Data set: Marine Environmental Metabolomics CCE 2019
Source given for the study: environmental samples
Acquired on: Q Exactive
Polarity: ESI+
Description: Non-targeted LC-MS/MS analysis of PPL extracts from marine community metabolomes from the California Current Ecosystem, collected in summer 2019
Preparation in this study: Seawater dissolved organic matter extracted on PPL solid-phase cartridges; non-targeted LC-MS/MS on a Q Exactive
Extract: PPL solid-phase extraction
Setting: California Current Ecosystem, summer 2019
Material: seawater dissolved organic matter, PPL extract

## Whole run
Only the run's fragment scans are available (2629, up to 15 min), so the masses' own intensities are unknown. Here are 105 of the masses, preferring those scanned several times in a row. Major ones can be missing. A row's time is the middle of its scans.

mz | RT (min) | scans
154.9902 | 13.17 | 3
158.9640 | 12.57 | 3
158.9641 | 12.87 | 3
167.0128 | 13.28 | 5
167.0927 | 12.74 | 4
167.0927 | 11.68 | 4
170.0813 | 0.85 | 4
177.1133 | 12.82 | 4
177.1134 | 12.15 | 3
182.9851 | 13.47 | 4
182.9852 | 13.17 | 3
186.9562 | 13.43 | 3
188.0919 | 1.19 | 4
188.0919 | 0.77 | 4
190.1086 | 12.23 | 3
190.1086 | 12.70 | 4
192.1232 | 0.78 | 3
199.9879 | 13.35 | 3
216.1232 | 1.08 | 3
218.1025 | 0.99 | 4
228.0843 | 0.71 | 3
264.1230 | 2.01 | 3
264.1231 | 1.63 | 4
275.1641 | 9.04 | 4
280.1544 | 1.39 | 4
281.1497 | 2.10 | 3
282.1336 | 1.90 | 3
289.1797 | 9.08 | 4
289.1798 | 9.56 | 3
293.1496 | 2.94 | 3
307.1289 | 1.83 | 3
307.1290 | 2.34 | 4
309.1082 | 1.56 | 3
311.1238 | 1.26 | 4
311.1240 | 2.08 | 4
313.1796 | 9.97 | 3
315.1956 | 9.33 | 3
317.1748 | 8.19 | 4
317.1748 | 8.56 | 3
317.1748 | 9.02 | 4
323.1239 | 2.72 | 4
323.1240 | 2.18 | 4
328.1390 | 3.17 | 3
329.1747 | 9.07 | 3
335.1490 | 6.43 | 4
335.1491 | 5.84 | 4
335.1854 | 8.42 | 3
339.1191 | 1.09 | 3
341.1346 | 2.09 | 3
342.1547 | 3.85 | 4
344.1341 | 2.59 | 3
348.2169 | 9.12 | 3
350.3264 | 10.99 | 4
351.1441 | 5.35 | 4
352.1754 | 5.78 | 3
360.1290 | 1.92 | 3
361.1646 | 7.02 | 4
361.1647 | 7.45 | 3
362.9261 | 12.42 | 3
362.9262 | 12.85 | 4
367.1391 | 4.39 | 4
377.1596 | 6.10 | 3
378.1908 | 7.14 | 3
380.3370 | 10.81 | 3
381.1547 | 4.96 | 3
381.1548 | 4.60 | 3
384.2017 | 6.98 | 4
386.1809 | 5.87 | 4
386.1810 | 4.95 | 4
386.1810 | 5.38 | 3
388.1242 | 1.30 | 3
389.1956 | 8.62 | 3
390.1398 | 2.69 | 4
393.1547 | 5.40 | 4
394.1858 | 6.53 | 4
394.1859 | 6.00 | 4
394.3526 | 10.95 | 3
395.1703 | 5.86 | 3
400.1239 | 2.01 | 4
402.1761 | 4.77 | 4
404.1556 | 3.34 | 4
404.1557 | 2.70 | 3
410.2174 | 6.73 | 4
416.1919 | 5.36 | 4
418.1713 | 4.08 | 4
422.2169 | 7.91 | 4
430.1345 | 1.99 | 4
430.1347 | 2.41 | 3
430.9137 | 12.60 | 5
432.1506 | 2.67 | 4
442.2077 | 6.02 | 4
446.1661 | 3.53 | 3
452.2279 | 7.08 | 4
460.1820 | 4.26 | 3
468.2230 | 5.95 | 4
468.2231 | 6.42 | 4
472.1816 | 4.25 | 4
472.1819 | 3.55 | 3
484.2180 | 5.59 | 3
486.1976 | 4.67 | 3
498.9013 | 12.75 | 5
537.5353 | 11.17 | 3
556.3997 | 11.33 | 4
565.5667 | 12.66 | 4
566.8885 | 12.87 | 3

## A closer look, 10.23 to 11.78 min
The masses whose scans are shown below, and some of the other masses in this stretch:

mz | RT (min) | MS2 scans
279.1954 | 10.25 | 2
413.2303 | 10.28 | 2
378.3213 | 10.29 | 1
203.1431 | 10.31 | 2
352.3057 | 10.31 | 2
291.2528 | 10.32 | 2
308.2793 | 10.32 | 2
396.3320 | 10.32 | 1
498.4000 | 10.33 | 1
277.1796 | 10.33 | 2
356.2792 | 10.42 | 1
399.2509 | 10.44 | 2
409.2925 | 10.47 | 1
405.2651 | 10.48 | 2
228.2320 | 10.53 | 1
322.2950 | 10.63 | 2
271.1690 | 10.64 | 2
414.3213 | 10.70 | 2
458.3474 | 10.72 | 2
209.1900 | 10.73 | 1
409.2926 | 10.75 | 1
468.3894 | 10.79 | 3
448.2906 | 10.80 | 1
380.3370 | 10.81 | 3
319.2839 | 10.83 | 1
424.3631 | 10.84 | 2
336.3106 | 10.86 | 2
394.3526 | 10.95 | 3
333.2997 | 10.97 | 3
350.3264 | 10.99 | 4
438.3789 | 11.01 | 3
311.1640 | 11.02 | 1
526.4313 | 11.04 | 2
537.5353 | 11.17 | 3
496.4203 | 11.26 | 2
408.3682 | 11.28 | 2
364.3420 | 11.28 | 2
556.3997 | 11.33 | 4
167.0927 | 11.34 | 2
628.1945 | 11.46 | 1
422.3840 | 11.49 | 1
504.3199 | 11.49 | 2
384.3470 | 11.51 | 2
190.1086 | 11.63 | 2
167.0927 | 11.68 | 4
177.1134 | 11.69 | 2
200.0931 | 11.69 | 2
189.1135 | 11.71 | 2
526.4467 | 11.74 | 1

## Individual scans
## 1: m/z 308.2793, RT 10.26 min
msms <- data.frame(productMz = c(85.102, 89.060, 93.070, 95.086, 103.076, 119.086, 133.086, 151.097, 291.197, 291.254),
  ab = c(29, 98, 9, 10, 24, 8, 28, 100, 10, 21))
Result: Mass differences fit NH3 to 291.254. [M+NH4]+ of C16H34O4; a weak lead is 2-[2-(2-decoxyethoxy)ethoxy]ethanol, CCCCCCCCCCOCCOCCOCCO or something close to it.

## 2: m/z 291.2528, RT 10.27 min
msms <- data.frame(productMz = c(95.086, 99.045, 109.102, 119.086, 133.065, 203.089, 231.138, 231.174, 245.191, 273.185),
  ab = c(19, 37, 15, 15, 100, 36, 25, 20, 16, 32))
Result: Appears at about the same time as scan 1, and together they fit one molecule, C16H34O4, as [M+NH4]+ there and [M+H]+ here. So this ion is probably C16H35O4+.

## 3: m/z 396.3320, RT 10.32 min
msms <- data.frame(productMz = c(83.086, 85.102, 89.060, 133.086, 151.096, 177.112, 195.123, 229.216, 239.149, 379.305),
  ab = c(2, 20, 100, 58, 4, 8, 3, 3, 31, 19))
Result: [M+NH4]+ of C20H42O6; a weak lead is 2-[2-[2-[2-(2-decoxyethoxy)ethoxy]ethoxy]ethoxy]ethanol, CCCCCCCCCCOCCOCCOCCOCCOCCO or something close to it.

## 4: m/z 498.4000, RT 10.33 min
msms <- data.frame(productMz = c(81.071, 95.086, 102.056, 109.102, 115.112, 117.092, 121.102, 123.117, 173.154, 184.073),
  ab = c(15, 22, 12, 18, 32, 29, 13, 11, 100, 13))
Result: Likely formula C25H52O8 ([M+NH4]+, ion C25H56NO8+).
Ranked candidates for C25H52O8 [M+NH4]+: CCCCOCC(C)OCC(C)OCC(C)OCC(C)OCC(C)OCC(C)OCC(C)O, p=0.29 | CC(C)COC(C)COC(C)COC(C)COC(C)COC(C)COC(C)COC(C)CO, p=0.05 | CCCCOC(C)COC(C)COC(C)COC(C)COC(C)COC(C)COC(C)CO, p=0.04 | none of these, p=0.62

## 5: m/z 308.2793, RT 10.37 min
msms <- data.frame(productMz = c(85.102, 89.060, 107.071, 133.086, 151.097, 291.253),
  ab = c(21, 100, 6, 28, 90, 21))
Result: Mass differences fit NH3 to 291.253. [M+NH4]+ of C16H34O4; a weak lead is 2-[2-(2-decoxyethoxy)ethoxy]ethanol, CCCCCCCCCCOCCOCCOCCO or something close to it.

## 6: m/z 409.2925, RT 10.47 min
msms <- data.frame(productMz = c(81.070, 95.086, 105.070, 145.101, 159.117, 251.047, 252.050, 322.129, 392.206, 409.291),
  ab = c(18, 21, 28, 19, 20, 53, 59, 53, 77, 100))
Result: Low-mass fragments fit 159.117 C12H15+, 105.070 C8H9+, 95.086 C7H11+, 81.070 C6H9+.

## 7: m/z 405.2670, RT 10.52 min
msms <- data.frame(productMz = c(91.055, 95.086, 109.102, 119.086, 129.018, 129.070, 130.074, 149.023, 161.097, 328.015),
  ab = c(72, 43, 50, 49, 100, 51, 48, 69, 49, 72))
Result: Low-mass fragments fit 129.070 C10H9+, 129.018 C5H5O4+, 119.086 C9H11+, 109.102 C8H13+, 91.055 C7H7+. Commonly read as 91.055 (benzyl or tropylium), though other structures fit.

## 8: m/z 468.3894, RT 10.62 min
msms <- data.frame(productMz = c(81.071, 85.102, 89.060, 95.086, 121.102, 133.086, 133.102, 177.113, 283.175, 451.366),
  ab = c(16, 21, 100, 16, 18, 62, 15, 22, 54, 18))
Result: Likely formula C24H50O7 ([M+NH4]+, ion C24H54NO7+). Likely class: Organooxygen compounds. A better scan would help confirm this.
Ranked candidates for C24H50O7 [M+NH4]+: Hexaethylene glycol monododecyl ether, CCCCCCCCCCCCOCCOCCOCCOCCOCCOCCO, p=0.37 | none of these, p=0.63

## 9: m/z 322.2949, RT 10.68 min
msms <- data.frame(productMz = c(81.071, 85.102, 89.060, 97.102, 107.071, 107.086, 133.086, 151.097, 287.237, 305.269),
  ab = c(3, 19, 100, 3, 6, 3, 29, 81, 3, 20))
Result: Mass differences fit NH3 to 305.269. [M+NH4]+ of C17H36O4; a weak lead is 2-[2-(2-undecoxyethoxy)ethoxy]ethanol, CCCCCCCCCCCOCCOCCOCCO or something close to it. Likely class: Organooxygen compounds.

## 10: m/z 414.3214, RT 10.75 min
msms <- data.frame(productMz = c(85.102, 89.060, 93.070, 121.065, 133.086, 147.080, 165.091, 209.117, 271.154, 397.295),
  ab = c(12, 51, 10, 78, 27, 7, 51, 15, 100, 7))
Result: Likely formula C23H40O5 ([M+NH4]+, ion C23H44NO5+).

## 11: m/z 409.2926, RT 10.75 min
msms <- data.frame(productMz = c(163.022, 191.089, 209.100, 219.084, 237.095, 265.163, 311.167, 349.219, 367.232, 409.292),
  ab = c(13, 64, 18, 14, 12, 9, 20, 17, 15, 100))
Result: Unknown.

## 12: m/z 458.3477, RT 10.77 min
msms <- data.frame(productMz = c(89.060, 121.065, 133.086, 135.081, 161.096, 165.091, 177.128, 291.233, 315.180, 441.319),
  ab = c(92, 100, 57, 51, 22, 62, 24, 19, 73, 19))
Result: Likely formula C25H44O6 ([M+NH4]+, ion C25H48NO6+).
Ranked candidates for C25H44O6 [M+NH4]+: CCCCCCC(C)(C)c1ccc(OCCOCCOCCOCCOCCO)cc1, p=0.28 | CCCCCCCCCc1ccc(OCCOCCOCCOCCOCCO)cc1, p=0.14 | none of these, p=0.58

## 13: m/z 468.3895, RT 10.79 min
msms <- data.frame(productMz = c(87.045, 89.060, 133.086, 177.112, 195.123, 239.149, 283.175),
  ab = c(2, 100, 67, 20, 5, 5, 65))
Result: Likely formula C24H50O7 ([M+NH4]+, ion C24H54NO7+).
Ranked candidates for C24H50O7 [M+NH4]+: Hexaethylene glycol monododecyl ether, CCCCCCCCCCCCOCCOCCOCCOCCOCCOCCO, p=0.38 | CCCCCCCCCCC(C)OCCOCCOCCOCCOCCOCCO (in silico), p=0.05 | none of these, p=0.57

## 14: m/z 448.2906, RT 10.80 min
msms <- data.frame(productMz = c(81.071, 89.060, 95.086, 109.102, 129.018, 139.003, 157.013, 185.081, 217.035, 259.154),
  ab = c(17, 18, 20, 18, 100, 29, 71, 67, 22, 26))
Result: Tentative composition C22H42NO8+.

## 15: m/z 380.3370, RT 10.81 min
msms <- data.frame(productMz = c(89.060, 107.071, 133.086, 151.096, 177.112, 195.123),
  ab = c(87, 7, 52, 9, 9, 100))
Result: [M+NH4]+ of C20H42O5; a weak lead is 3,6,9,12-Tetraoxatetracosan-1-ol, CCCCCCCCCCCCOCCOCCOCCOCCO or something close to it.

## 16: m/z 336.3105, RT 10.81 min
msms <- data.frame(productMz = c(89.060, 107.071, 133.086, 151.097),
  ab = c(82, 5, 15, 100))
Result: [M+NH4]+ of C18H38O4; probably Triethylene Glycol Monododecyl Ether, CCCCCCCCCCCCOCCOCCOCCO or a near isomer.

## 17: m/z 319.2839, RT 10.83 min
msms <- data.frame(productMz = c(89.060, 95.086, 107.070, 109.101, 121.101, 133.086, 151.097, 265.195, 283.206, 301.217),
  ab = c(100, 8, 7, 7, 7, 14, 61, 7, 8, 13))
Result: Appears at about the same time as scan 16, and together they fit one molecule, C18H38O4, as [M+NH4]+ there and [M+H]+ here. [M+H]+ of C18H38O4; probably Triethylene Glycol Monododecyl Ether, CCCCCCCCCCCCOCCOCCOCCO or a near isomer.

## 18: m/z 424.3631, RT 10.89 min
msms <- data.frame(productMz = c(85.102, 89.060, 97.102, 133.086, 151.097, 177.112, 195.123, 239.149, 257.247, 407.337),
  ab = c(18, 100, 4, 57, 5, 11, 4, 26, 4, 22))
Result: [M+NH4]+ of C22H46O6; probably Laureth-5, CCCCCCCCCCCCOCCOCCOCCOCCOCCO or a near isomer.

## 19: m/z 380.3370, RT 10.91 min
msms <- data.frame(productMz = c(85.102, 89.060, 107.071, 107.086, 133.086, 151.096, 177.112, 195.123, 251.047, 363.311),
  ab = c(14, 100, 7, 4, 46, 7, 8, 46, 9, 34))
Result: Mass differences fit NH3 to 363.311. [M+NH4]+ of C20H42O5; probably 3,6,9,12-Tetraoxatetracosan-1-ol, CCCCCCCCCCCCOCCOCCOCCOCCO or a near isomer. Likely class: Organooxygen compounds.

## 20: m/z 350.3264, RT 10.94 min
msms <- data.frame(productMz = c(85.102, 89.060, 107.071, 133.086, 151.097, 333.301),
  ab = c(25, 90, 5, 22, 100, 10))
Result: [M+NH4]+ of C19H40O4; a weak lead is 2-[2-(2-tridecoxyethoxy)ethoxy]ethanol, CCCCCCCCCCCCCOCCOCCOCCO or something close to it.

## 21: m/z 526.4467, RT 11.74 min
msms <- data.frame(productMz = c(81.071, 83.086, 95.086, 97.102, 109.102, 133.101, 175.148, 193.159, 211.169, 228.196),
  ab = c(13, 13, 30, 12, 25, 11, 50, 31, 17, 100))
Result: Tentative composition C31H60NO5+. A better scan would help confirm this.

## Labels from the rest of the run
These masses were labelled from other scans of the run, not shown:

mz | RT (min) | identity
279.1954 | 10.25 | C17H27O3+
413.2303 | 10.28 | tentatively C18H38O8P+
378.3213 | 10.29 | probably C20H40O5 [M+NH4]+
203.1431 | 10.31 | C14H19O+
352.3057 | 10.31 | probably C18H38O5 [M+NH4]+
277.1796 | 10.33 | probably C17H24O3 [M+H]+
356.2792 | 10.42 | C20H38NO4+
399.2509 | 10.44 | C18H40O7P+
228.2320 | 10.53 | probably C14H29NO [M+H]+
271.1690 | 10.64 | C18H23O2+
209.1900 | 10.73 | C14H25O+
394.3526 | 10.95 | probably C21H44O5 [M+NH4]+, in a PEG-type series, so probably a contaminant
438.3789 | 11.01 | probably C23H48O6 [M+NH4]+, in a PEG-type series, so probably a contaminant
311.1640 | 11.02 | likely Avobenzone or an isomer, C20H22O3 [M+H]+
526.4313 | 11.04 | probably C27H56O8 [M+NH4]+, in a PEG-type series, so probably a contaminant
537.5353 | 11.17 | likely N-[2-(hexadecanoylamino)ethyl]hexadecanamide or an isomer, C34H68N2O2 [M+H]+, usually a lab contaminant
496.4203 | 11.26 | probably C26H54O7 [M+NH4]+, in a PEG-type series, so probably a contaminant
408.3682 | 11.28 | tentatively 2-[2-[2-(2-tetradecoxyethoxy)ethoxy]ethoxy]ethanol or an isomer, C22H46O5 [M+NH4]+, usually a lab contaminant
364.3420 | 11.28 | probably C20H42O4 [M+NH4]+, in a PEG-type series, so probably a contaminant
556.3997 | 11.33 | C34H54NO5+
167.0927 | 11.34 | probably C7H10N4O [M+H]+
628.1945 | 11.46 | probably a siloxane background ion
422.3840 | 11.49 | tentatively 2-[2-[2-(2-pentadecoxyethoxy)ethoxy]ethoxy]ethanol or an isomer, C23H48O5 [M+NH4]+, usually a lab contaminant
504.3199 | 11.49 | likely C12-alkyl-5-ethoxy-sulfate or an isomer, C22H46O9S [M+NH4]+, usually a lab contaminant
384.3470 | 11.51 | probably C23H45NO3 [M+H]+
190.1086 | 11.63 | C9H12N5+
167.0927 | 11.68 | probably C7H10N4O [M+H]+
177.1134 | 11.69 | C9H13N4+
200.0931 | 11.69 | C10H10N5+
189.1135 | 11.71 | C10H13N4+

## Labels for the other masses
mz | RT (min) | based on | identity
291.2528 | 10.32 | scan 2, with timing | probably [M+H]+ of the molecule that gives 308.2793 (tentatively 2-[2-(2-decoxyethoxy)ethoxy]ethanol or an isomer), usually a lab contaminant
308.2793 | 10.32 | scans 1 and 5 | tentatively 2-[2-(2-decoxyethoxy)ethoxy]ethanol or an isomer, C16H34O4 [M+NH4]+, usually a lab contaminant
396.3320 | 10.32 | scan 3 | tentatively 2-[2-[2-[2-(2-decoxyethoxy)ethoxy]ethoxy]ethoxy]ethanol or an isomer, C20H42O6 [M+NH4]+, usually a lab contaminant
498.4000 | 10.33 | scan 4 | probably C25H52O8 [M+NH4]+
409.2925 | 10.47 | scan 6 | no label
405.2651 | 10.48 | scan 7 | no label
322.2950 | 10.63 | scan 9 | tentatively 2-[2-(2-undecoxyethoxy)ethoxy]ethanol or an isomer, C17H36O4 [M+NH4]+, usually a lab contaminant
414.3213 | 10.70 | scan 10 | probably C23H40O5 [M+NH4]+, in a PEG-type series, so probably a contaminant
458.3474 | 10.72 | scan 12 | probably C25H44O6 [M+NH4]+, in a PEG-type series, so probably a contaminant
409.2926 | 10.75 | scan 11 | no label
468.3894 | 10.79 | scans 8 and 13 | probably C24H50O7 [M+NH4]+, in a PEG-type series, so probably a contaminant
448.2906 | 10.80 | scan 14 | tentatively C22H42NO8+
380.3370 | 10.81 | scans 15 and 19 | likely 3,6,9,12-Tetraoxatetracosan-1-ol or an isomer, C20H42O5 [M+NH4]+, usually a lab contaminant
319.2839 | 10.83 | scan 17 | likely Triethylene Glycol Monododecyl Ether or an isomer, C18H38O4 [M+H]+, usually a lab contaminant
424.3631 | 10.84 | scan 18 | likely Laureth-5 or an isomer, C22H46O6 [M+NH4]+, usually a lab contaminant
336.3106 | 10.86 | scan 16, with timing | probably [M+NH4]+ of the molecule that gives 319.2839 (likely Triethylene Glycol Monododecyl Ether or an isomer), usually a lab contaminant
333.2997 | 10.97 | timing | probably [M+H]+ of the molecule that gives 350.3264 (tentatively 2-[2-(2-tridecoxyethoxy)ethoxy]ethanol or an isomer), usually a lab contaminant
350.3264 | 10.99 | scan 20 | tentatively 2-[2-(2-tridecoxyethoxy)ethoxy]ethanol or an isomer, C19H40O4 [M+NH4]+, usually a lab contaminant
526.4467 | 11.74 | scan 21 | tentatively C31H60NO5+

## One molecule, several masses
- At 10.32 min, 2 masses probably come from one molecule, tentatively 2-[2-(2-decoxyethoxy)ethoxy]ethanol or an isomer (C16H34O4), usually a lab contaminant: 308.2793 [M+NH4]+ and 291.2528 [M+H]+.
- At 10.83 min, 2 masses probably come from one molecule, likely Triethylene Glycol Monododecyl Ether or an isomer (C18H38O4), usually a lab contaminant: 319.2839 [M+H]+ and 336.3106 [M+NH4]+.
- At 10.99 min, 2 masses probably come from one molecule, tentatively 2-[2-(2-tridecoxyethoxy)ethoxy]ethanol or an isomer (C19H40O4), usually a lab contaminant: 350.3264 [M+NH4]+ and 333.2997 [M+H]+.